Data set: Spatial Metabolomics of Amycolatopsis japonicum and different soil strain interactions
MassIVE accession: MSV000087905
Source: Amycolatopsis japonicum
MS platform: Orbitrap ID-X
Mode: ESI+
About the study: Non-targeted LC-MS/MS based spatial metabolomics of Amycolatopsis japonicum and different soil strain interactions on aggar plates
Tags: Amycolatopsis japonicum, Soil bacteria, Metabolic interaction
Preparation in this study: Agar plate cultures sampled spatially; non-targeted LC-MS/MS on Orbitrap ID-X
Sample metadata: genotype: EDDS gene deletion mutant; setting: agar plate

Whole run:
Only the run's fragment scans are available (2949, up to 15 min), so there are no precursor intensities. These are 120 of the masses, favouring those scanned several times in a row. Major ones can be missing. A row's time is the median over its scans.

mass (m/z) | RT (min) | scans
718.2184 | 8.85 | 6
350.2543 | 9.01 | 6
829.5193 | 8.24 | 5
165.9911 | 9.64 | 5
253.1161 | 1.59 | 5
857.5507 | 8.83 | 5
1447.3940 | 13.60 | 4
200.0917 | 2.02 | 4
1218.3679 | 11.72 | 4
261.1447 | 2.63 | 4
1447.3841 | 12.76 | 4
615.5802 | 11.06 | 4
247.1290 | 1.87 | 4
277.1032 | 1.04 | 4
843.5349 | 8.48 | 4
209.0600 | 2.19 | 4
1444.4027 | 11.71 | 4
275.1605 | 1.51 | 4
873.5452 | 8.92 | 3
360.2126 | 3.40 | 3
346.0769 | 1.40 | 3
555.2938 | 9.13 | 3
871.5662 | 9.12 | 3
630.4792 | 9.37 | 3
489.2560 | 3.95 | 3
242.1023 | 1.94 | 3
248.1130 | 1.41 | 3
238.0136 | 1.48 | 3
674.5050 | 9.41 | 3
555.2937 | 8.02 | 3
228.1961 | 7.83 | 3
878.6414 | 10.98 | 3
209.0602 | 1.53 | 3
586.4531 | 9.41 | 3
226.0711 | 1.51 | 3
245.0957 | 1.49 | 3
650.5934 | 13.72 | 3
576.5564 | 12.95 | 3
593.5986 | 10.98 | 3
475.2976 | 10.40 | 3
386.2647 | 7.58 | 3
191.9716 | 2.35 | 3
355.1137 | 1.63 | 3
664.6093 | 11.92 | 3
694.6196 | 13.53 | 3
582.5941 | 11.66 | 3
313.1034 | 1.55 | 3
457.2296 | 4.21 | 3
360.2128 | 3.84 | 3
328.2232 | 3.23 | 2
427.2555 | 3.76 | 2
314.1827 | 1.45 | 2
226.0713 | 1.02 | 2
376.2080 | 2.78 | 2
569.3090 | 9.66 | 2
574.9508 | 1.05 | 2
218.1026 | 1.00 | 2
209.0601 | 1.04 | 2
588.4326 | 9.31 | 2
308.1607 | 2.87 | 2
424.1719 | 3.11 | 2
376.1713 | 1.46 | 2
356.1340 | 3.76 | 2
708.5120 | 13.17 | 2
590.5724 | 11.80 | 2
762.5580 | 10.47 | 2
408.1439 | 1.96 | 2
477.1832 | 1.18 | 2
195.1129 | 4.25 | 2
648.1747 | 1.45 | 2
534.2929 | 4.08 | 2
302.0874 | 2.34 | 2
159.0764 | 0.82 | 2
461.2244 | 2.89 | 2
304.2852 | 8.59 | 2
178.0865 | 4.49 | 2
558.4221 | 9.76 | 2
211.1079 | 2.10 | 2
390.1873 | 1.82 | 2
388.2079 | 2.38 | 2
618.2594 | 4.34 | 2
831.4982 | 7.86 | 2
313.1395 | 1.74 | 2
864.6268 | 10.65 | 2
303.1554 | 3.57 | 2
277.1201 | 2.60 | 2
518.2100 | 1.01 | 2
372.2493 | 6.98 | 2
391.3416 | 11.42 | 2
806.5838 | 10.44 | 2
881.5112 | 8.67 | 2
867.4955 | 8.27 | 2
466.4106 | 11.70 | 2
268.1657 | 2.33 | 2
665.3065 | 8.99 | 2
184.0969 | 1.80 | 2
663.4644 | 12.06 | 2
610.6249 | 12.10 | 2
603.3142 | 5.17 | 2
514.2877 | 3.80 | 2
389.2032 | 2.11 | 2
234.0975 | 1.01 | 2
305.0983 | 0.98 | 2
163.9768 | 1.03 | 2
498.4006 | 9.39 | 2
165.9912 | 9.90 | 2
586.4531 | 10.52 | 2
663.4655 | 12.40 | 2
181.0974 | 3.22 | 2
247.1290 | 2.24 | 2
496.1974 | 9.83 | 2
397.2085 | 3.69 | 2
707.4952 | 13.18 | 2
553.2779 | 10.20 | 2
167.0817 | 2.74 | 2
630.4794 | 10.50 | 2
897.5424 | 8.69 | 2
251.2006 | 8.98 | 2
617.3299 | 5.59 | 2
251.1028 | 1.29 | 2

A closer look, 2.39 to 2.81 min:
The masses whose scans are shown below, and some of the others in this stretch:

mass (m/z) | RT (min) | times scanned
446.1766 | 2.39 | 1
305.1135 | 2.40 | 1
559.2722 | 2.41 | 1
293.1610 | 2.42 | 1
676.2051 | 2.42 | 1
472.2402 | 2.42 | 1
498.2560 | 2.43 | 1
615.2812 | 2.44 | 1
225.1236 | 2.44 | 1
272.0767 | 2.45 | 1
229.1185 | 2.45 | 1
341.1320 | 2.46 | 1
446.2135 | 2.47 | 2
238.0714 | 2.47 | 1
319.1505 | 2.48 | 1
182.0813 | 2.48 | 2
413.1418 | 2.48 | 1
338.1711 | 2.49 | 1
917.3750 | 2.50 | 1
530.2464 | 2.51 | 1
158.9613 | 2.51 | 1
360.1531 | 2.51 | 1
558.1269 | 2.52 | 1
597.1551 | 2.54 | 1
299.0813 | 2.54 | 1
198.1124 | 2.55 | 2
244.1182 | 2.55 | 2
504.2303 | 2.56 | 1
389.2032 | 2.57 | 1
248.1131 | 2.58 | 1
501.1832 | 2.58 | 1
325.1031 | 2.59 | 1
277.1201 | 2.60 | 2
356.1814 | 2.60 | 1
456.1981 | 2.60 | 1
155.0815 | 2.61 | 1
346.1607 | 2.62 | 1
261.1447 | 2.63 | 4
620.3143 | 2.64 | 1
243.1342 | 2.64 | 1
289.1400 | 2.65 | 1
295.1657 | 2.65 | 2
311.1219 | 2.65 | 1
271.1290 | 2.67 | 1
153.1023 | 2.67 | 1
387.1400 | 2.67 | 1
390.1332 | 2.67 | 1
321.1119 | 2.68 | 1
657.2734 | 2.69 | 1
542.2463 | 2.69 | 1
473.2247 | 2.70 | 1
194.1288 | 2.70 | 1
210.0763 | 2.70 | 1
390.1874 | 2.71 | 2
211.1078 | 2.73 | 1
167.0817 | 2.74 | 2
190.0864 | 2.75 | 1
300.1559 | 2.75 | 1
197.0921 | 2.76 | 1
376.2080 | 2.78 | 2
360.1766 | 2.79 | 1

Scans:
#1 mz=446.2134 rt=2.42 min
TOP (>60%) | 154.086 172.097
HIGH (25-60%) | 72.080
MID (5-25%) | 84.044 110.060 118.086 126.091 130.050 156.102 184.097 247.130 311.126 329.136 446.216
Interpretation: By mass alone: 156.102 C8H14NO2+, 154.086 C8H12NO2+, 130.050 C5H8NO3+, 126.091 C7H12NO+, 118.086 C5H12NO2+, 110.060 C6H8NO+, 84.044 C4H6NO+, 72.080 C4H10N+. Formula: undetermined. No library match.

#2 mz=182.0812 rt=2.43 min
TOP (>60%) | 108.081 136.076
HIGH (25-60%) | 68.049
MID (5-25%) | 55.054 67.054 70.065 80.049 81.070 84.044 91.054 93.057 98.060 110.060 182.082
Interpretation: Composition C9H12NO3+; not identified further.
Peak assignments:
- 55.054 = C4H7+
- 67.054 = C5H7+
- 68.049 = C4H6N+
- 70.065 = C4H8N+
- 80.049 = C5H6N+
- 81.070 = C6H9+
- 84.044 = C4H6NO+ loss of C5H6O2
- 91.054 = C7H7+ loss of C2H5NO3
- 98.060 = C5H8NO+ loss of C4H4O2
- 108.081 = C7H10N+ loss of C2H2O3
- 110.060 = C6H8NO+ loss of C3H4O2
- 136.076 = C8H10NO+ loss of CH2O2
- 182.082 = C9H12NO3+ (precursor)

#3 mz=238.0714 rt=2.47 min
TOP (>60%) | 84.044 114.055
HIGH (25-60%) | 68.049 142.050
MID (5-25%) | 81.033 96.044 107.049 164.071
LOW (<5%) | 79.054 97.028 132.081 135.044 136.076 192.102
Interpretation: [M+H]+ of C11H11NO5; best candidate, uncertain: O=C(CN1C(=O)CCC1C(=O)O)c1ccco1. Class: Carboxylic acids and derivatives.
Peak assignments:
- 68.049 = C4H6N+
- 81.033 = C5H5O+
- 84.044 = C4H6NO+
- 96.044 = C5H6NO+
- 107.049 = C7H7O+
- 114.055 = C5H8NO2+
- 142.050 = C6H8NO3+ loss of C5H4O2
- 164.071 = C9H10NO2+ loss of C2H2O3
Candidates for C11H11NO5 [M+H]+, with the chance of each:
- O=C(CN1C(=O)CCC1C(=O)O)c1ccco1, p=0.53
- not listed, p=0.47

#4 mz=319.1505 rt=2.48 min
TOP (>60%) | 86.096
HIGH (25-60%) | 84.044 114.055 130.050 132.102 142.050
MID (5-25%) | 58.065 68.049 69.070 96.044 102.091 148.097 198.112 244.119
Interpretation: Likely formula C13H22N2O7 ([M+H]+, ion C13H23N2O7+). Class: Carboxylic acids and derivatives.
Peak assignments:
- 58.065 = C3H8N+
- 68.049 = C4H6N+
- 69.070 = C5H9+
- 84.044 = C4H6NO+
- 86.096 = C5H12N+
- 96.044 = C5H6NO+
- 102.091 = C5H12NO+
- 114.055 = C5H8NO2+
- 130.050 = C5H8NO3+
- 132.102 = C6H14NO2+
- 142.050 = C6H8NO3+
- 148.097 = C6H14NO3+
- 198.112 = C10H16NO3+

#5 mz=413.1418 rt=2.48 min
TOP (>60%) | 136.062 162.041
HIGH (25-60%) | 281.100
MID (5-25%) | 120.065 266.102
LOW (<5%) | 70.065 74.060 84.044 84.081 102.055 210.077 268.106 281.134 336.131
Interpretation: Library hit: N6-Threonylcarbamoyladenosine; C15H20N6O8; [M+H]+; CC(O)C(NC(=O)Nc1ncnc2c1ncn2C1OC(CO)C(O)C1O)C(=O)O. (Nucleosides, nucleotides, and analogues > Purine nucleosides).
Peak assignments:
- 74.060 = C3H8NO+
- 102.055 = C4H8NO2+
- 120.065 = C4H10NO3+ (*NC(C(=O)O)C(C)O)
- 136.062 = C5H6N5+ protonated adenine
- 162.041 = C6H4N5O+
- 281.100 = C12H15N3O5+•

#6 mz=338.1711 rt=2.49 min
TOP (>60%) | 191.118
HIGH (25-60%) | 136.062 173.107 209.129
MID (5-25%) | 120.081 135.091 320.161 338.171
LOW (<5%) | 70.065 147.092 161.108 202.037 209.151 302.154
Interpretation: Composition C16H24N3O5+; not identified further. Class: Carboxylic acids and derivatives.
Peak assignments:
- 70.065 = C4H8N+
- 120.081 = C8H10N+
- 135.091 = C8H11N2+
- 173.107 = C11H13N2+
- 191.118 = C11H15N2O+
- 209.129 = C11H17N2O2+
- 338.171 = C16H24N3O5+ (precursor)

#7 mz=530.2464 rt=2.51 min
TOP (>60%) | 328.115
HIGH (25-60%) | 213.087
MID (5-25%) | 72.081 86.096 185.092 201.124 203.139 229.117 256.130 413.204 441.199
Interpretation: By mass alone: 86.096 C5H12N+, 72.081 C4H10N+. Commonly read as 86.096 (leucine or isoleucine immonium), though other structures fit. Formula: undetermined. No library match.

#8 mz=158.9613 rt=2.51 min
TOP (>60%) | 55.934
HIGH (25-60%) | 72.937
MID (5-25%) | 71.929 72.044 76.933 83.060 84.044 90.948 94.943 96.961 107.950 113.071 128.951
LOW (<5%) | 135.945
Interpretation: Reads as salt cluster ion.

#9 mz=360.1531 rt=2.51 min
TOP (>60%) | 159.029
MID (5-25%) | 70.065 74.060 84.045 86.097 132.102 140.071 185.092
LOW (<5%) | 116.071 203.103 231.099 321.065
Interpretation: Composition C16H23N3NaO5+; not identified further. Class: Carboxylic acids and derivatives. This ion alone may not settle the call.
Peak assignments:
- 70.065 = C4H8N+
- 74.060 = C3H8NO+
- 84.045 = C4H6NO+
- 86.097 = C5H12N+
- 116.071 = C5H10NO2+
- 132.102 = C6H14NO2+
- 140.071 = C7H10NO2+
- 159.029 = C6H7O5+
- 185.092 = C8H13N2O3+
- 203.103 = C11H16NaO2+

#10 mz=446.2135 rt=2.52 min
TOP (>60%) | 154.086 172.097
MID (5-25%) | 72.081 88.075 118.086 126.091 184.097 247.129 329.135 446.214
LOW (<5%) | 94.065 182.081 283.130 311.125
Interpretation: Candidate ion formulas, none certain: C19H32N3O9+, score 0.54. If right, neutral C19H31N3O9, [M+H]+. Under C19H32N3O9+: assigned product ions: 247.129 C10H19N2O5+, 184.097 C9H14NO3+, 182.081 C9H12NO3+, 172.097 C8H14NO3+, 154.086 C8H12NO2+, 126.091 C7H12NO+, 118.086 C5H12NO2+, 94.065 C6H8N+, 88.075 C4H10NO+, 72.081 C4H10N+. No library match.

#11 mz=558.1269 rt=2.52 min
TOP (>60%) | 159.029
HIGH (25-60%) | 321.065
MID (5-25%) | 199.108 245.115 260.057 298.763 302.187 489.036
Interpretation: By mass alone: 159.029 C6H7O5+. Candidate ion formulas, none certain: C18H30N3O13P2+, score 0.11. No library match.

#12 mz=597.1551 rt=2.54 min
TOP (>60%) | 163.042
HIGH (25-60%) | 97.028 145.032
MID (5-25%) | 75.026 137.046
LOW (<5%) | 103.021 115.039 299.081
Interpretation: Composition C22H29N8O8S2+; not identified further.
Peak assignments:
- 75.026 = C3H7S+
- 97.028 = C5H5O2+
- 103.021 = C4H7OS+
- 145.032 = C6H9O2S+
- 163.042 = C6H11O3S+

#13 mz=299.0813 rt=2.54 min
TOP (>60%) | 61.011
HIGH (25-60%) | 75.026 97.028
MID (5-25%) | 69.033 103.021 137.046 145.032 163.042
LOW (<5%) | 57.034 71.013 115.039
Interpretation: [M+H]+, C11H14N4O4S, CSCC1OC(n2cnc3c(=O)nc[nH]c32)C(O)C1O, 5'-Methylthioinosine [level 2]. (Nucleosides, nucleotides, and analogues > 5-deoxyribonucleosides).
Peak assignments:
- 57.034 = C3H5O+
- 61.011 = C2H5S+
- 69.033 = C4H5O+
- 71.013 = C3H3O2+
- 75.026 = C3H7S+
- 97.028 = C5H5O2+
- 103.021 = C4H7OS+
- 115.039 = C5H7O3+
- 137.046 = C5H5N4O+ (*n1cnc2c(=O)nc[nH]c21)
- 145.032 = C6H9O2S+
- 163.042 = C6H11O3S+ (*C1OC(CSC)C(O)C1O)

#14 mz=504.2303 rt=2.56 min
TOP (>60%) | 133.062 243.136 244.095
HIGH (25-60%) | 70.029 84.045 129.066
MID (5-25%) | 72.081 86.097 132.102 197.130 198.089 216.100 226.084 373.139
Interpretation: Likely formula C20H33N5O10 ([M+H]+, ion C20H34N5O10+).
Peak assignments:
- 70.029 = C3H4NO+
- 72.081 = C4H10N+
- 84.045 = C4H6NO+
- 86.097 = C5H12N+
- 129.066 = C5H9N2O2+
- 132.102 = C6H14NO2+
- 216.100 = C11H12N4O+•
- 226.084 = C12H10N4O+•
- 243.136 = C14H17N3O+•
- 373.139 = C19H21N2O6+

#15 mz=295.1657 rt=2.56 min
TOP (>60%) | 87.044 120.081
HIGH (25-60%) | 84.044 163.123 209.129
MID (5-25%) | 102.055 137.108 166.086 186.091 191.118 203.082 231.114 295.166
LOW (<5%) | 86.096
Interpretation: Tentative composition C15H23N2O4+.
Peak assignments:
- 84.044 = C4H6NO+
- 86.096 = C5H12N+
- 87.044 = C4H7O2+
- 102.055 = C4H8NO2+
- 120.081 = C8H10N+
- 137.108 = C8H13N2+
- 163.123 = C10H15N2+
- 166.086 = C9H12NO2+
- 186.091 = C12H12NO+
- 191.118 = C11H15N2O+
- 209.129 = C11H17N2O2+ loss of C4H6O2
- 295.166 = C15H23N2O4+ (precursor)

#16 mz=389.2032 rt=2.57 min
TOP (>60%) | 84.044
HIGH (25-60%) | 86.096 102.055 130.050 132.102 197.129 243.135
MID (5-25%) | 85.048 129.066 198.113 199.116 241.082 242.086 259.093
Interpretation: Likely formula C16H28N4O7 ([M+H]+, ion C16H29N4O7+). A better scan would help confirm this.
Peak assignments:
- 84.044 = C4H6NO+
- 86.096 = C5H12N+
- 102.055 = C4H8NO2+
- 129.066 = C5H9N2O2+
- 130.050 = C5H8NO3+
- 132.102 = C6H14NO2+
- 197.129 = C10H17N2O2+
- 198.113 = C10H16NO3+
- 241.082 = C10H13N2O5+
Candidates for C16H28N4O7 [M+H]+, with the chance of each:
- Glu-Gln-Leu, CC(C)CC(NC(=O)C(CCC(N)=O)NC(=O)C(N)CCC(=O)O)C(=O)O, p=0.08
- Glu-Gln-Ile, CCC(C)C(NC(=O)C(CCC(N)=O)NC(=O)C(N)CCC(=O)O)C(=O)O, p=0.04
- Leu-Glu-Gln, CC(C)CC(N)C(=O)NC(CCC(=O)O)C(=O)NC(CCC(N)=O)C(=O)O, p=0.03
- CC(C)CC(NC(=O)C(CCC(N)=O)NC(=O)CCC(N)C(=O)O)C(=O)O (in silico), p=0.03
- not listed, p=0.82

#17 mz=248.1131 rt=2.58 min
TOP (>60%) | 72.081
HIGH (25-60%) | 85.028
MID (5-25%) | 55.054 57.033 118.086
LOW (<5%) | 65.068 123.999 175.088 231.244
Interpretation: Likely formula C10H17NO6 ([M+H]+, ion C10H18NO6+). Class: Carboxylic acids and derivatives.
Peak assignments:
- 55.054 = C4H7+
- 57.033 = C3H5O+
- 72.081 = C4H10N+
- 85.028 = C4H5O2+
- 118.086 = C5H12NO2+

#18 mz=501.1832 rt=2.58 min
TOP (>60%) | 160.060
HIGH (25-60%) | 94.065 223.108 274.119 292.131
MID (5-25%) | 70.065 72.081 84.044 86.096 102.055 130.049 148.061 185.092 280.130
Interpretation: By mass alone: 160.060 C6H10NO4+, 148.061 C5H10NO4+, 130.049 C5H8NO3+, 102.055 C4H8NO2+, 94.065 C6H8N+, 86.096 C5H12N+, 84.044 C4H6NO+, 72.081 C4H10N+, 70.065 C4H8N+. Commonly read as 70.065 (proline immonium), though other structures fit. Candidate ion formulas, none certain: C20H29N4O11+, score 0.12. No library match.

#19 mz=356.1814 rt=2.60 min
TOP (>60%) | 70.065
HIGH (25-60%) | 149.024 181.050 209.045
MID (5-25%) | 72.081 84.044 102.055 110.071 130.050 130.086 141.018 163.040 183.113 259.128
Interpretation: Likely formula C16H25N3O6 ([M+H]+, ion C16H26N3O6+).
Peak assignments:
- 70.065 = C4H8N+
- 72.081 = C4H10N+
- 84.044 = C4H6NO+
- 102.055 = C4H8NO2+
- 110.071 = C5H8N3+
- 130.050 = C5H8NO3+
- 130.086 = C6H12NO2+
- 141.018 = C6H5O4+
- 149.024 = C8H5O3+
- 163.040 = C9H7O3+
- 181.050 = C9H9O4+
- 183.113 = C9H15N2O2+
- 209.045 = C10H9O5+
- 259.128 = C11H19N2O5+ loss of C5H7NO

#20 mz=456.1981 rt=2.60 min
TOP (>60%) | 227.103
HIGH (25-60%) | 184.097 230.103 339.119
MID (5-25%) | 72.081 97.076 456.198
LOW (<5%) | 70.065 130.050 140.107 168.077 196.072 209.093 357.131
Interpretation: Candidate ion formulas, none certain: C20H30N3O9+, score 0.60. Under C20H30N3O9+: peaks explained: 339.119 C15H19N2O7+, 230.103 C10H16NO5+, 227.103 C10H15N2O4+, 184.097 C9H14NO3+, 97.076 C5H9N2+, 72.081 C4H10N+. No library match.

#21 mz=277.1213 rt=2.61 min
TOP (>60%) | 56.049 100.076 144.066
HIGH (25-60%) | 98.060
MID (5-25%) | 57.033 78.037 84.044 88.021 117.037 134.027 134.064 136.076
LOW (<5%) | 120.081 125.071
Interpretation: Likely formula C11H20N2O4S ([M+H]+, ion C11H21N2O4S+). Class: Carboxylic acids and derivatives.
Peak assignments:
- 56.049 = C3H6N+
- 57.033 = C3H5O+
- 78.037 = C2H8NS+
- 84.044 = C4H6NO+
- 88.021 = C3H6NS+
- 98.060 = C5H8NO+
- 100.076 = C5H10NO+
- 117.037 = C5H9OS+
- 125.071 = C6H9N2O+
- 134.027 = C4H8NO2S+
- 134.064 = C5H12NOS+
- 136.076 = C8H10NO+
- 144.066 = C6H10NO3+
Candidates for C11H20N2O4S [M+H]+, with the chance of each:
- CCC(=O)NCCSCCC(NC(C)=O)C(=O)O (in silico), p=0.12
- not listed, p=0.88

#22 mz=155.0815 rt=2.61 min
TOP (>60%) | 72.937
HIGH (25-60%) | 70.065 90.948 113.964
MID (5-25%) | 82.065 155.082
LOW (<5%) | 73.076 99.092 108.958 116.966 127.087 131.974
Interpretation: Tentative composition C7H11N2O2+. Much of the strong signal is not assigned to this ion.

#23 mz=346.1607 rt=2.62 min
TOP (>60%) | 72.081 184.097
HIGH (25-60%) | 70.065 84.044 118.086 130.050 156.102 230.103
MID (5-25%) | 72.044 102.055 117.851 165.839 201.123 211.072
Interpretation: Likely formula C14H23N3O7 ([M+H]+, ion C14H24N3O7+). Class: Carboxylic acids and derivatives.
Peak assignments:
- 70.065 = C4H8N+
- 72.044 = C3H6NO+
- 72.081 = C4H10N+
- 84.044 = C4H6NO+
- 102.055 = C4H8NO2+
- 118.086 = C5H12NO2+
- 130.050 = C5H8NO3+
- 156.102 = C8H14NO2+
- 184.097 = C9H14NO3+
- 201.123 = C9H17N2O3+
- 211.072 = C9H11N2O4+
- 230.103 = C10H16NO5+
Candidates for C14H23N3O7 [M+H]+, with the chance of each:
- CC(=O)NCC(=O)NC(CCC(=O)NC(C(=O)O)C(C)C)C(=O)O (in silico), p=0.11
- not listed, p=0.89

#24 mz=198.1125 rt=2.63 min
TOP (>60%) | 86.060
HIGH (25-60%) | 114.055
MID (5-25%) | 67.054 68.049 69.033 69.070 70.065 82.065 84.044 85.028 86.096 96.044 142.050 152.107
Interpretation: Composition C10H16NO3+; not identified further. Possibly formed in the source.
Peak assignments:
- 67.054 = C5H7+
- 68.049 = C4H6N+
- 69.033 = C4H5O+
- 69.070 = C5H9+
- 70.065 = C4H8N+
- 82.065 = C5H8N+
- 84.044 = C4H6NO+
- 85.028 = C4H5O2+
- 86.060 = C4H8NO+
- 86.096 = C5H12N+
- 96.044 = C5H6NO+
- 114.055 = C5H8NO2+ loss of C5H8O
- 142.050 = C6H8NO3+ loss of C4H8
- 152.107 = C9H14NO+ loss of CH2O2

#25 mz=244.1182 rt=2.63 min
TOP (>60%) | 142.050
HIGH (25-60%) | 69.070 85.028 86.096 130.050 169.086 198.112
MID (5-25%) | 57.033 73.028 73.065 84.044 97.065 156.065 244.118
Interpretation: Likely formula C11H17NO5 ([M+H]+, ion C11H18NO5+). Class: Carboxylic acids and derivatives.
Peak assignments:
- 57.033 = C3H5O+
- 69.070 = C5H9+
- 73.028 = C3H5O2+
- 73.065 = C4H9O+
- 84.044 = C4H6NO+
- 85.028 = C4H5O2+
- 86.096 = C5H12N+
- 97.065 = C6H9O+
- 130.050 = C5H8NO3+
- 142.050 = C6H8NO3+
- 156.065 = C7H10NO3+ loss of C4H8O2
- 169.086 = C9H13O3+ loss of C2H5NO2
- 198.112 = C10H16NO3+ loss of CH2O2
- 244.118 = C11H18NO5+ (precursor)
Candidates for C11H17NO5 [M+H]+, with the chance of each:
- CC(C)CC(C(=O)O)N1CC(C(=O)O)CC1=O, p=0.37
- CCC(C)C(C(=O)O)N1CC(C(=O)O)CC1=O, p=0.05
- not listed, p=0.58

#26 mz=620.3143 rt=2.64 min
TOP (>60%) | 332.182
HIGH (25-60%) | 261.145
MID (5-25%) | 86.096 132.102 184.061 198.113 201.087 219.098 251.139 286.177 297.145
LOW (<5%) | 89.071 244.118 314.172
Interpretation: By mass alone: 132.102 C6H14NO2+, 86.096 C5H12N+. Commonly read as 86.096 (leucine or isoleucine immonium), though other structures fit. Formula: undetermined. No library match.

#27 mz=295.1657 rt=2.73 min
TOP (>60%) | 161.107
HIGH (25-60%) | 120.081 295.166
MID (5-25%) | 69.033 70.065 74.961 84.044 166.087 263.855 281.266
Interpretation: Likely H-Tyr-Leu-OH, CC(C)CC(NC(=O)C(N)Cc1ccc(O)cc1)C(=O)O or a close isomer (C15H22N2O4, [M+H]+). Class: Carboxylic acids and derivatives. A better scan would help confirm this.
Peak assignments:
- 69.033 = C4H5O+
- 70.065 = C4H8N+
- 84.044 = C4H6NO+
- 120.081 = C8H10N+
- 161.107 = C10H13N2+
- 166.087 = C9H12NO2+
- 295.166 = C15H23N2O4+ (precursor)
Candidates for C15H22N2O4 [M+H]+, with the chance of each:
- H-Tyr-Leu-OH, CC(C)CC(NC(=O)C(N)Cc1ccc(O)cc1)C(=O)O, p=0.33
- H-Tyr-Ile-OH, CCC(C)C(NC(=O)C(N)Cc1ccc(O)cc1)C(=O)O, p=0.08
- not listed, p=0.59

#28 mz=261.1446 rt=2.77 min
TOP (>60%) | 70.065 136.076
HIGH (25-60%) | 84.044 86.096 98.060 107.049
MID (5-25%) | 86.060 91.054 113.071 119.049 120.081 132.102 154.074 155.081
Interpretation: Tentatively gamma-Glutamylleucine, CC(C)CC(NC(=O)CCC(N)C(=O)O)C(=O)O or a related isomer (C11H20N2O5, [M+H]+). Class: Carboxylic acids and derivatives.
Peak assignments:
- 70.065 = C4H8N+
- 84.044 = C4H6NO+
- 86.060 = C4H8NO+
- 86.096 = C5H12N+
- 91.054 = C7H7+
- 98.060 = C5H8NO+
- 107.049 = C7H7O+
- 113.071 = C5H9N2O+
- 119.049 = C8H7O+
- 120.081 = C8H10N+
- 132.102 = C6H14NO2+
- 136.076 = C8H10NO+
- 155.081 = C7H11N2O2+
Candidates for C11H20N2O5 [M+H]+, with the chance of each:
- gamma-Glutamylleucine, CC(C)CC(NC(=O)CCC(N)C(=O)O)C(=O)O, p=0.22
- gamma-Glu-Ile, CCC(C)C(NC(=O)CCC(N)C(=O)O)C(=O)O, p=0.05
- not listed, p=0.73

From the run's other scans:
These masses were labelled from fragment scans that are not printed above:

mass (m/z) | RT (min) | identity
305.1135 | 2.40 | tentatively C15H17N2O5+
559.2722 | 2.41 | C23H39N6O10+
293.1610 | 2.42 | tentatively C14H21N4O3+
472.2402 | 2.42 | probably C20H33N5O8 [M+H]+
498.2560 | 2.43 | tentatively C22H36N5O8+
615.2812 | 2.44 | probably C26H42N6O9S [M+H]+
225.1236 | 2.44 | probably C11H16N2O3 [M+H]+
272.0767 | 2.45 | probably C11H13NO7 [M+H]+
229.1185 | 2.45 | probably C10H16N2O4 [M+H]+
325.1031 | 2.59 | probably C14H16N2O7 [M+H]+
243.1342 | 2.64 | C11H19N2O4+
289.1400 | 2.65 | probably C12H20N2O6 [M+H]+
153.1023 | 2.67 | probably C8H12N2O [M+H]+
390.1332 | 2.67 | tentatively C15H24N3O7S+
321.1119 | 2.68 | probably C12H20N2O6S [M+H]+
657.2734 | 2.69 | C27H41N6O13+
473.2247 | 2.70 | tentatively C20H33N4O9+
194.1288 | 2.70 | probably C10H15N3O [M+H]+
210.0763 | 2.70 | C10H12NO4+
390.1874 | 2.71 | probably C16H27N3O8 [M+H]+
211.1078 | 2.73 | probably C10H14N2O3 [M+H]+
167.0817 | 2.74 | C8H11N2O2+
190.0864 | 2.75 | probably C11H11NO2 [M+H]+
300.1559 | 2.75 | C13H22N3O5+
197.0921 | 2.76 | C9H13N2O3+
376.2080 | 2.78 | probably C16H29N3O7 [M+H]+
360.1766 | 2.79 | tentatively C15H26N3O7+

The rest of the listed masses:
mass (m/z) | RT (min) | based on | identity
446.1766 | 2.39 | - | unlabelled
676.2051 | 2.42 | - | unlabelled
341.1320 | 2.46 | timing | probably [M+Na]+ of the molecule that gives 319.1505 (C13H22N2O7)
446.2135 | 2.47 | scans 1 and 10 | unlabelled
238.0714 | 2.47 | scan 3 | tentatively O=C(CN1C(=O)CCC1C(=O)O)c1ccco1, C11H11NO5 [M+H]+
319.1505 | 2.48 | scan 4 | probably C13H22N2O7 [M+H]+
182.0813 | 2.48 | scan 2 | C9H12NO3+
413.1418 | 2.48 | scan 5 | putatively N6-Threonylcarbamoyladenosine, C15H20N6O8 [M+H]+
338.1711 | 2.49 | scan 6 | C16H24N3O5+
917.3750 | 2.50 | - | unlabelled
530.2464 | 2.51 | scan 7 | unlabelled
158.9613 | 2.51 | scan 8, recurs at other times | probably a salt cluster ion (perhaps background, or a peak's tail)
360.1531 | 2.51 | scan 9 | probably C16H23N3NaO5+
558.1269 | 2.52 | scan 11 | unlabelled
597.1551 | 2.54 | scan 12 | C22H29N8O8S2+
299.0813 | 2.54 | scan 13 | putatively 5'-Methylthioinosine, C11H14N4O4S [M+H]+
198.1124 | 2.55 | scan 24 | C10H16NO3+
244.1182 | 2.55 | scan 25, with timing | probably [M+H-NH3]+ of the molecule that gives 261.1447 (tentatively gamma-Glutamylleucine or an isomer)
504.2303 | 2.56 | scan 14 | probably C20H33N5O10 [M+H]+
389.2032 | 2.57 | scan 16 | probably C16H28N4O7 [M+H]+
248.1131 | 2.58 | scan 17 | probably C10H17NO6 [M+H]+
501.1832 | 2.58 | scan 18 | unlabelled
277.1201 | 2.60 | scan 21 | probably C11H20N2O4S [M+H]+
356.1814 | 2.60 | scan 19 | probably C16H25N3O6 [M+H]+
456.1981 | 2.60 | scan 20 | unlabelled
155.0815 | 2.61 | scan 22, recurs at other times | tentatively C7H11N2O2+ (the spectrum may be mixed) (perhaps background, or a peak's tail)
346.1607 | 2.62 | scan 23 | probably C14H23N3O7 [M+H]+
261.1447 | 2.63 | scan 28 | tentatively gamma-Glutamylleucine or an isomer, C11H20N2O5 [M+H]+
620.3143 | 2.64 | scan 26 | unlabelled
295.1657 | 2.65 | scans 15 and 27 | likely H-Tyr-Leu-OH or an isomer, C15H22N2O4 [M+H]+
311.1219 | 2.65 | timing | probably [M+Na]+ of the molecule that gives 289.1400 (C12H20N2O6)
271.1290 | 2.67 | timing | probably [M+H-H2O]+ of the molecule that gives 289.1400 (C12H20N2O6)
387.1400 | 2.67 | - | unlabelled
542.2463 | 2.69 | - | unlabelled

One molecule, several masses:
- At 2.48 min, 2 masses probably come from one molecule, C13H22N2O7: 319.1505 [M+H]+ and 341.1320 [M+Na]+.
- At 2.63 min, 2 masses probably come from one molecule, tentatively gamma-Glutamylleucine or an isomer (C11H20N2O5): 261.1447 [M+H]+ and 244.1182 [M+H-NH3]+.
- At 2.65 min, 3 masses probably come from one molecule, C12H20N2O6: 289.1400 [M+H]+, 311.1219 [M+Na]+ and 271.1290 [M+H-H2O]+.